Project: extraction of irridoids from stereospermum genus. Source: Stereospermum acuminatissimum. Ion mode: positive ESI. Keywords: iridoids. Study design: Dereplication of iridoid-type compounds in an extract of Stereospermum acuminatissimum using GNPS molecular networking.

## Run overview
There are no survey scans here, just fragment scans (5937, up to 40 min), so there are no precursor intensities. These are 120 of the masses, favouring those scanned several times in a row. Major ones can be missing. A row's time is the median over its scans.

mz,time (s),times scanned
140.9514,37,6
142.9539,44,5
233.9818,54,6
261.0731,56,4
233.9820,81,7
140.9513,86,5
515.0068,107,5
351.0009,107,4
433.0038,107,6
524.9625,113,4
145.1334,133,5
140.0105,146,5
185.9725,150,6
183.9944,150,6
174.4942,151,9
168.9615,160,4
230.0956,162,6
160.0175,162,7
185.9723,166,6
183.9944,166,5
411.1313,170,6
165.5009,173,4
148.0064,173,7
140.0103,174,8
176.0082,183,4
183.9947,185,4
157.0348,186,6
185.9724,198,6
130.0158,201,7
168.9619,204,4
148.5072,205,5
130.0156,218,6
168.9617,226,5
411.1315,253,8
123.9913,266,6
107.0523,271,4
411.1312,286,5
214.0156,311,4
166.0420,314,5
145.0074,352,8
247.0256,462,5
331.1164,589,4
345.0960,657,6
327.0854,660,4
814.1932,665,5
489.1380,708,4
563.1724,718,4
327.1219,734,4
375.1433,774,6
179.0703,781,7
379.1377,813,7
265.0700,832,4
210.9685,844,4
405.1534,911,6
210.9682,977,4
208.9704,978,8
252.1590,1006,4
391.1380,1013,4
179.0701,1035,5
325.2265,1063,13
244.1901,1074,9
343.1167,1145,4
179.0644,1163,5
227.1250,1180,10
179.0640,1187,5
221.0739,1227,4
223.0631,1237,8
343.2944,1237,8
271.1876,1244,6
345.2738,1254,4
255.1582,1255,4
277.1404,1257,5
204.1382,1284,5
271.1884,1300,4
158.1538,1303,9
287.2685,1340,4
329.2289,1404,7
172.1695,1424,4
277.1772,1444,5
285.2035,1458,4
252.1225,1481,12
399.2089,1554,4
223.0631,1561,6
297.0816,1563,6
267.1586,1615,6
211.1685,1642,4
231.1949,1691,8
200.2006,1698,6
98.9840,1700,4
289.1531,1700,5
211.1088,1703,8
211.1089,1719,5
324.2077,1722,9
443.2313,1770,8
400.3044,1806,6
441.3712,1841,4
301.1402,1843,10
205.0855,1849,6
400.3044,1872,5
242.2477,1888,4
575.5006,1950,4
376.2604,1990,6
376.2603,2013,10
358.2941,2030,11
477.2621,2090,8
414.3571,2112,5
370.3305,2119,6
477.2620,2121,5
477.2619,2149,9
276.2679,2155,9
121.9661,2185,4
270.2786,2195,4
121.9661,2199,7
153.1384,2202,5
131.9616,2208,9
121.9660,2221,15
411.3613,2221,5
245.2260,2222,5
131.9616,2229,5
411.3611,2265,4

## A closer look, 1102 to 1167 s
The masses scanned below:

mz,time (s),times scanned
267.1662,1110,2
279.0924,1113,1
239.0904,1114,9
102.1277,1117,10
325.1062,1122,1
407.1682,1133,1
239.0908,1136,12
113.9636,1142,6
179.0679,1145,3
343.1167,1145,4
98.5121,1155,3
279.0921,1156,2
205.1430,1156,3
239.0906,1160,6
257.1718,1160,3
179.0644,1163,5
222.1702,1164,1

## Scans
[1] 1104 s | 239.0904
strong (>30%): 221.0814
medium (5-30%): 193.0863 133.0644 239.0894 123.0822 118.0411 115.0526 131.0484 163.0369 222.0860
Ion formula C12H15O5+; adduct and structure open. (p = 1.00).
Assigned peaks: 239.0894 C12H15O5+ precursor; 221.0814 C12H13O4+ (loss of H2O); 193.0863 C11H13O3+ (loss of CH2O2); 133.0644 C9H9O+ (loss of C3H6O4); 131.0484 C9H7O+ (loss of C3H8O4); 118.0411 C8H6O+•

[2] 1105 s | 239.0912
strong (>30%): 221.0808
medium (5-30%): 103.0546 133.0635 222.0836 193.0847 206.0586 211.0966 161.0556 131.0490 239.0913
Ion formula C12H15O5+; adduct and structure open. (p = 0.97).
Assigned peaks: 239.0913 C12H15O5+ precursor; 221.0808 C12H13O4+ (loss of H2O); 211.0966 C11H15O4+ (loss of CO); 131.0490 C9H7O+ (loss of C3H8O4); 103.0546 C8H7+ (loss of C4H8O5)

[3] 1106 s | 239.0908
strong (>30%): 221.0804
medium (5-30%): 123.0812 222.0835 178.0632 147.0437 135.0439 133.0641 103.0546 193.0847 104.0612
Ion formula C12H15O5+; adduct and structure open. (p = 1.00).
Assigned peaks: 221.0804 C12H13O4+ (loss of H2O); 178.0632 C10H10O3+•; 147.0437 C9H7O2+ (loss of C3H8O3); 135.0439 C8H7O2+ (loss of C4H8O3); 133.0641 C9H9O+ (loss of C3H6O4); 123.0812 C8H11O+ (loss of C4H4O4); 104.0612 C8H8+•; 103.0546 C8H7+ (loss of C4H8O5)

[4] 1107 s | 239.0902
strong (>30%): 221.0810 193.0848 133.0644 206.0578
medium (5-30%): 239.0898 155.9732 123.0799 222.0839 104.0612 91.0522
Ion formula C12H15O5+; adduct and structure open. (p = 0.99).
Assigned peaks: 239.0898 C12H15O5+ precursor; 221.0810 C12H13O4+ (loss of H2O); 206.0578 C11H10O4+•; 133.0644 C9H9O+ (loss of C3H6O4); 123.0799 C8H11O+ (loss of C4H4O4); 104.0612 C8H8+•

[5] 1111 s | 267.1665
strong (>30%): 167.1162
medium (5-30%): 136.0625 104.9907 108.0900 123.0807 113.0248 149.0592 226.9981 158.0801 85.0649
Small ions: 85.0649 C5H9O+.

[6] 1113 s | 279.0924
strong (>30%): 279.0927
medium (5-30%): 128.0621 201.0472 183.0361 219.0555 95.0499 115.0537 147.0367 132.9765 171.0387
Best ion formula, uncertain: C18H16OP+.

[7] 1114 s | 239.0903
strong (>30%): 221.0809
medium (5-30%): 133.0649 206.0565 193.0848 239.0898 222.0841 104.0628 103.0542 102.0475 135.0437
Ion formula C12H15O5+; adduct and structure open. (p = 1.00).
Assigned peaks: 239.0898 C12H15O5+ precursor; 221.0809 C12H13O4+ (loss of H2O); 206.0565 C11H10O4+•; 135.0437 C8H7O2+ (loss of C4H8O3); 133.0649 C9H9O+ (loss of C3H6O4); 104.0628 C8H8+•; 103.0542 C8H7+ (loss of C4H8O5)

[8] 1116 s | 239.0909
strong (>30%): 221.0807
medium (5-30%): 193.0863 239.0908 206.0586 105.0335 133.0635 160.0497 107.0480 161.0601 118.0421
Ion formula C12H15O5+; adduct and structure open. (p = 1.00).
Assigned peaks: 239.0908 C12H15O5+ precursor; 221.0807 C12H13O4+ (loss of H2O); 193.0863 C11H13O3+ (loss of CH2O2); 161.0601 C10H9O2+ (loss of C2H6O3); 105.0335 C7H5O+ (loss of C5H10O4)

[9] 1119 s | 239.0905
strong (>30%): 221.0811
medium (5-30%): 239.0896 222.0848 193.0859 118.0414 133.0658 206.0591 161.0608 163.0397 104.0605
Ion formula C12H15O5+; adduct and structure open. (p = 1.00).
Assigned peaks: 239.0896 C12H15O5+ precursor; 221.0811 C12H13O4+ (loss of H2O); 193.0859 C11H13O3+ (loss of CH2O2); 163.0397 C9H7O3+ (loss of C3H8O2); 118.0414 C8H6O+•

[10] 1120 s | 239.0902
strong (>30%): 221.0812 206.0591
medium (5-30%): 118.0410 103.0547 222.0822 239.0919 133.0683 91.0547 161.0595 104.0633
Ion formula C12H15O5+; adduct and structure open. (p = 0.95).
Assigned peaks: 239.0919 C12H15O5+ precursor; 221.0812 C12H13O4+ (loss of H2O); 161.0595 C10H9O2+ (loss of C2H6O3); 118.0410 C8H6O+•; 103.0547 C8H7+ (loss of C4H8O5); 91.0547 C7H7+ (loss of C5H8O5)

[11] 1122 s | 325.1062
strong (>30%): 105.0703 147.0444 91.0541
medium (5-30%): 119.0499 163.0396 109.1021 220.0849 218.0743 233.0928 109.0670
Ion formula C19H17O5+; adduct and structure open. (p = 0.97).
Assigned peaks: 163.0396 C9H7O3+ (loss of C10H10O2); 147.0444 C9H7O2+ (loss of C10H10O3); 119.0499 C8H7O+; 105.0703 C8H9+; 91.0541 C7H7+

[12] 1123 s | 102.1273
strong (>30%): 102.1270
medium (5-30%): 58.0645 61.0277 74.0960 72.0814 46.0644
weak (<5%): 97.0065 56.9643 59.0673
Likely formula C6H15N ([M+H]+, ion C6H16N+). (p = 0.92). Class: Organonitrogen compounds.
Chance of each structure for C6H15N [M+H]+: Triethylamine, CCN(CC)CC 0.40; hexylamine, CCCCCCN 0.05; not listed 0.55
Assigned peaks: 102.1270 C6H16N+ precursor; 74.0960 C4H12N+ (loss of C2H4); 72.0814 C4H10N+ (loss of C2H6); 58.0645 C3H8N+ (loss of C3H8); 46.0644 C2H8N+ (loss of C4H8)

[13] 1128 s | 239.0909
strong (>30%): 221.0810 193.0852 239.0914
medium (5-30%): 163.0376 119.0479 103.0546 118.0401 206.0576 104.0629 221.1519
Ion formula C12H15O5+; adduct and structure open. (p = 1.00).
Assigned peaks: 239.0914 C12H15O5+ precursor; 221.0810 C12H13O4+ (loss of H2O); 206.0576 C11H10O4+•; 193.0852 C11H13O3+ (loss of CH2O2); 104.0629 C8H8+•; 103.0546 C8H7+ (loss of C4H8O5)

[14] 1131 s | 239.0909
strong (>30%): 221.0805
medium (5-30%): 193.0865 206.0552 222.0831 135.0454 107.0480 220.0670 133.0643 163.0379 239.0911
Ion formula C12H15O5+; adduct and structure open. (p = 1.00).
Assigned peaks: 239.0911 C12H15O5+ precursor; 221.0805 C12H13O4+ (loss of H2O); 193.0865 C11H13O3+ (loss of CH2O2); 133.0643 C9H9O+ (loss of C3H6O4)

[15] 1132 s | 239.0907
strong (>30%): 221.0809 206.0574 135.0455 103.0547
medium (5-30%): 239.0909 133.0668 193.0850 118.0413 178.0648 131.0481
Ion formula C12H15O5+; adduct and structure open. (p = 1.00).
Assigned peaks: 239.0909 C12H15O5+ precursor; 221.0809 C12H13O4+ (loss of H2O); 206.0574 C11H10O4+•; 193.0850 C11H13O3+ (loss of CH2O2); 118.0413 C8H6O+•; 103.0547 C8H7+ (loss of C4H8O5)

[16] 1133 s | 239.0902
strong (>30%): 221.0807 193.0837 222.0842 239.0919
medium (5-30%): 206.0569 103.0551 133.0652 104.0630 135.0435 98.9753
Ion formula C12H15O5+; adduct and structure open. (p = 0.98).
Assigned peaks: 239.0919 C12H15O5+ precursor; 221.0807 C12H13O4+ (loss of H2O); 206.0569 C11H10O4+•; 135.0435 C8H7O2+ (loss of C4H8O3); 133.0652 C9H9O+ (loss of C3H6O4); 104.0630 C8H8+•; 103.0551 C8H7+ (loss of C4H8O5)

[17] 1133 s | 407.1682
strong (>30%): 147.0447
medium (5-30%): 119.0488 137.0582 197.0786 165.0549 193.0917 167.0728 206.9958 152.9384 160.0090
Likely formula C21H26O8 ([M+H]+, ion C21H27O8+). (p = 0.76).
Assigned peaks: 165.0549 C9H9O3+; 147.0447 C9H7O2+; 119.0488 C8H7O+

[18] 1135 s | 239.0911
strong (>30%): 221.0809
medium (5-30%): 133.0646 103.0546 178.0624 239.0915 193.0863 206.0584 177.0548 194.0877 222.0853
Ion formula C12H15O5+; adduct and structure open. (p = 0.99).
Assigned peaks: 239.0915 C12H15O5+ precursor; 221.0809 C12H13O4+ (loss of H2O); 206.0584 C11H10O4+•; 193.0863 C11H13O3+ (loss of CH2O2); 178.0624 C10H10O3+•; 177.0548 C10H9O3+ (loss of C2H6O2); 133.0646 C9H9O+ (loss of C3H6O4); 103.0546 C8H7+ (loss of C4H8O5)

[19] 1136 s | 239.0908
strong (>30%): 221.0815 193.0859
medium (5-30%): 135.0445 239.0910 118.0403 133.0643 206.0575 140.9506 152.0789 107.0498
Ion formula C12H15O5+; adduct and structure open. (p = 1.00).
Assigned peaks: 239.0910 C12H15O5+ precursor; 221.0815 C12H13O4+ (loss of H2O); 206.0575 C11H10O4+•; 193.0859 C11H13O3+ (loss of CH2O2); 135.0445 C8H7O2+ (loss of C4H8O3); 133.0643 C9H9O+ (loss of C3H6O4); 107.0498 C7H7O+ (loss of C5H8O4)

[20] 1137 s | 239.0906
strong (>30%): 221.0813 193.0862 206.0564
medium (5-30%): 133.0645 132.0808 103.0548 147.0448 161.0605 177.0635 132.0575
Ion formula C12H15O5+; adduct and structure open. (p = 1.00).
Assigned peaks: 221.0813 C12H13O4+ (loss of H2O); 206.0564 C11H10O4+•; 193.0862 C11H13O3+ (loss of CH2O2); 161.0605 C10H9O2+ (loss of C2H6O3); 147.0448 C9H7O2+ (loss of C3H8O3); 133.0645 C9H9O+ (loss of C3H6O4); 132.0575 C9H8O+•; 103.0548 C8H7+ (loss of C4H8O5)

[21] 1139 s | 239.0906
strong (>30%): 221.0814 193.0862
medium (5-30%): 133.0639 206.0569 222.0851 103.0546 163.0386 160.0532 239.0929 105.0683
Ion formula C12H15O5+; adduct and structure open. (p = 1.00).
Assigned peaks: 239.0929 C12H15O5+ precursor; 221.0814 C12H13O4+ (loss of H2O); 206.0569 C11H10O4+•; 193.0862 C11H13O3+ (loss of CH2O2); 163.0386 C9H7O3+ (loss of C3H8O2); 133.0639 C9H9O+ (loss of C3H6O4); 103.0546 C8H7+ (loss of C4H8O5)

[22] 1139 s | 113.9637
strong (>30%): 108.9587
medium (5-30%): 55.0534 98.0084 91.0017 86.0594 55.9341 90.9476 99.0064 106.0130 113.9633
Reads as inorganic or metal-containing ion. (p = 0.80)

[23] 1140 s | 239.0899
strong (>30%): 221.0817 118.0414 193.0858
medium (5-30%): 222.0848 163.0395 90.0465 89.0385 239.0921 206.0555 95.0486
Best ion formula, uncertain: C12H15O5+. (p = 0.80).
Assigned peaks: 239.0921 C12H15O5+ precursor; 221.0817 C12H13O4+ (loss of H2O); 193.0858 C11H13O3+ (loss of CH2O2); 163.0395 C9H7O3+ (loss of C3H8O2); 118.0414 C8H6O+•; 95.0486 C6H7O+ (loss of C6H8O4); 90.0465 C7H6+•; 89.0385 C7H5+ (loss of C5H10O5)

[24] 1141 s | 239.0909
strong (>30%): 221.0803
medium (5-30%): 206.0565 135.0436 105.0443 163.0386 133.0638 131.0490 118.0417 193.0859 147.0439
Ion formula C12H15O5+; adduct and structure open. (p = 1.00).
Assigned peaks: 221.0803 C12H13O4+ (loss of H2O); 206.0565 C11H10O4+•; 193.0859 C11H13O3+ (loss of CH2O2); 163.0386 C9H7O3+ (loss of C3H8O2); 147.0439 C9H7O2+ (loss of C3H8O3); 135.0436 C8H7O2+ (loss of C4H8O3); 133.0638 C9H9O+ (loss of C3H6O4); 131.0490 C9H7O+ (loss of C3H8O4); 118.0417 C8H6O+•

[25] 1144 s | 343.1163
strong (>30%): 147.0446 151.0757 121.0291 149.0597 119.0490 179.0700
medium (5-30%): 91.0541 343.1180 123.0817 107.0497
Likely formula C19H18O6 ([M+H]+, ion C19H19O6+). (p = 0.80).
Assigned peaks: 343.1180 C19H19O6+ precursor; 179.0700 C10H11O3+ (loss of C9H8O3); 151.0757 C9H11O2+ (loss of C10H8O4); 149.0597 C9H9O2+ (loss of C10H10O4); 147.0446 C9H7O2+ (loss of C10H12O4); 121.0291 C7H5O2+; 119.0490 C8H7O+; 107.0497 C7H7O+; 91.0541 C7H7+

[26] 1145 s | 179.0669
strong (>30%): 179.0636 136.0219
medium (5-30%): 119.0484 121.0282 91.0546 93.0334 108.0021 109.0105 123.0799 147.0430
No annotation.

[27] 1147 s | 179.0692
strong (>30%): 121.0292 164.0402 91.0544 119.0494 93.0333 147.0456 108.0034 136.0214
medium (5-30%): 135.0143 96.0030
Losses from the precursor: C2H4O2 to 119.0494. Small ions: 93.0333 C6H5O+, 91.0544 C7H7+.

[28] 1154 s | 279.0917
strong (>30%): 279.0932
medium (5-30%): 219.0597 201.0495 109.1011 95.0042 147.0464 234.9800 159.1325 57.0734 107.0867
Best ion formula, uncertain: C18H16OP+. A better scan would help confirm this.

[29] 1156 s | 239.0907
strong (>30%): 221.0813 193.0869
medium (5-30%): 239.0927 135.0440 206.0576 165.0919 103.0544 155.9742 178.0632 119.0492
Likely formula C12H14O5 ([M+H]+, ion C12H15O5+). (p = 0.97).
Chance of each structure for C12H14O5 [M+H]+: COc1cc2c(c(OC)c1O)C(=O)OC(C)C2 (in silico) 0.09; COc1cc2c(c(O)c1OC)C(=O)OC(C)C2 0.06; not listed 0.85
Assigned peaks: 239.0927 C12H15O5+ precursor; 221.0813 C12H13O4+ (loss of H2O); 206.0576 C11H10O4+•; 193.0869 C11H13O3+ (loss of CH2O2); 165.0919 C10H13O2+ (loss of C2H2O3); 135.0440 C8H7O2+ (loss of C4H8O3); 119.0492 C8H7O+ (loss of C4H8O4); 103.0544 C8H7+ (loss of C4H8O5)

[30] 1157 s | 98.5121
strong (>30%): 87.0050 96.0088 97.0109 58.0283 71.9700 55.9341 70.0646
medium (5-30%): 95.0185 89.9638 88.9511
Unassigned.

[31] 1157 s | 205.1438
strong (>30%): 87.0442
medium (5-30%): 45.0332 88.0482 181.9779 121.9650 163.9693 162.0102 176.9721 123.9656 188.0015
Small ions: 87.0442 C4H7O2+, 45.0332 C2H5O+.

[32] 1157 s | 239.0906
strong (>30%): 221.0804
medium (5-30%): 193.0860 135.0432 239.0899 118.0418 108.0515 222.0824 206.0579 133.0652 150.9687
Ion formula C12H15O5+; adduct and structure open. (p = 1.00).
Assigned peaks: 239.0899 C12H15O5+ precursor; 221.0804 C12H13O4+ (loss of H2O); 206.0579 C11H10O4+•; 193.0860 C11H13O3+ (loss of CH2O2); 135.0432 C8H7O2+ (loss of C4H8O3); 133.0652 C9H9O+ (loss of C3H6O4); 118.0418 C8H6O+•

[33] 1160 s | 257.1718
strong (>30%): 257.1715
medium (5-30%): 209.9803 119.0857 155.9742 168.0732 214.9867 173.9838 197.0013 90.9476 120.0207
No confident match or formula.

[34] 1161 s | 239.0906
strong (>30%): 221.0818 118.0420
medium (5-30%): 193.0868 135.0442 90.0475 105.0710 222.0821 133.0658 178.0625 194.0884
Ion formula C12H15O5+; adduct and structure open. (p = 1.00).
Assigned peaks: 221.0818 C12H13O4+ (loss of H2O); 193.0868 C11H13O3+ (loss of CH2O2); 178.0625 C10H10O3+•; 135.0442 C8H7O2+ (loss of C4H8O3); 133.0658 C9H9O+ (loss of C3H6O4); 118.0420 C8H6O+•

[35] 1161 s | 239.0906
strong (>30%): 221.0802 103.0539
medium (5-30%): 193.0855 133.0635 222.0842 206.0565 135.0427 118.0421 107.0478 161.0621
Ion formula C12H15O5+; adduct and structure open. (p = 1.00).
Assigned peaks: 221.0802 C12H13O4+ (loss of H2O); 206.0565 C11H10O4+•; 193.0855 C11H13O3+ (loss of CH2O2); 118.0421 C8H6O+•; 103.0539 C8H7+ (loss of C4H8O5)

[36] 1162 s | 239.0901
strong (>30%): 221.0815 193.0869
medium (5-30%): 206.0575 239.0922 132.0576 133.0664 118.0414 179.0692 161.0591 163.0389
Ion formula C12H15O5+; adduct and structure open. (p = 0.96).
Assigned peaks: 239.0922 C12H15O5+ precursor; 221.0815 C12H13O4+ (loss of H2O); 206.0575 C11H10O4+•; 193.0869 C11H13O3+ (loss of CH2O2); 163.0389 C9H7O3+ (loss of C3H8O2); 161.0591 C10H9O2+ (loss of C2H6O3); 132.0576 C9H8O+•; 118.0414 C8H6O+•

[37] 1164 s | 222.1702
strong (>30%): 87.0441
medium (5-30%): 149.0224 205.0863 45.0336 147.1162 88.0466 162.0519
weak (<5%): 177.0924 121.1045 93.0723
Small ions: 45.0336 C2H5O+.

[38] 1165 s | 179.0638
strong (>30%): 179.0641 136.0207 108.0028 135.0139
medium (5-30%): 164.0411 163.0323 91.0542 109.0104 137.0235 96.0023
Small ions: 91.0542 C7H7+.

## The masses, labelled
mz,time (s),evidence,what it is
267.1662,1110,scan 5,unassigned
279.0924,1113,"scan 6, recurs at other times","tentatively C18H16OP+ (perhaps background, or a peak's tail)"
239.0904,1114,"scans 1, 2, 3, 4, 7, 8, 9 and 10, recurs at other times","C12H15O5+ (perhaps background, or a peak's tail)"
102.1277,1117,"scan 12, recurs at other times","probably C6H15N [M+H]+ (perhaps background, or a peak's tail)"
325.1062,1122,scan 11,C19H17O5+
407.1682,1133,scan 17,probably C21H26O8 [M+H]+
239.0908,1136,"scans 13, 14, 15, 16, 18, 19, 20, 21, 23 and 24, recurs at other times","C12H15O5+ (perhaps background, or a peak's tail)"
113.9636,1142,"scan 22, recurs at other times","probably an inorganic or metal-containing ion (perhaps background, or a peak's tail)"
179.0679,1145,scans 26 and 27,unassigned
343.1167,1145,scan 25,probably C19H18O6 [M+H]+
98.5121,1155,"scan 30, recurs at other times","unassigned (perhaps background, or a peak's tail)"
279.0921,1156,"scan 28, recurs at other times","tentatively C18H16OP+ (perhaps background, or a peak's tail)"
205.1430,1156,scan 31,unassigned
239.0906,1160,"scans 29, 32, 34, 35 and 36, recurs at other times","probably C12H14O5 [M+H]+ (perhaps background, or a peak's tail)"
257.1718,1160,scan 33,unassigned
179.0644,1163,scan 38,unassigned
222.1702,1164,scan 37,unassigned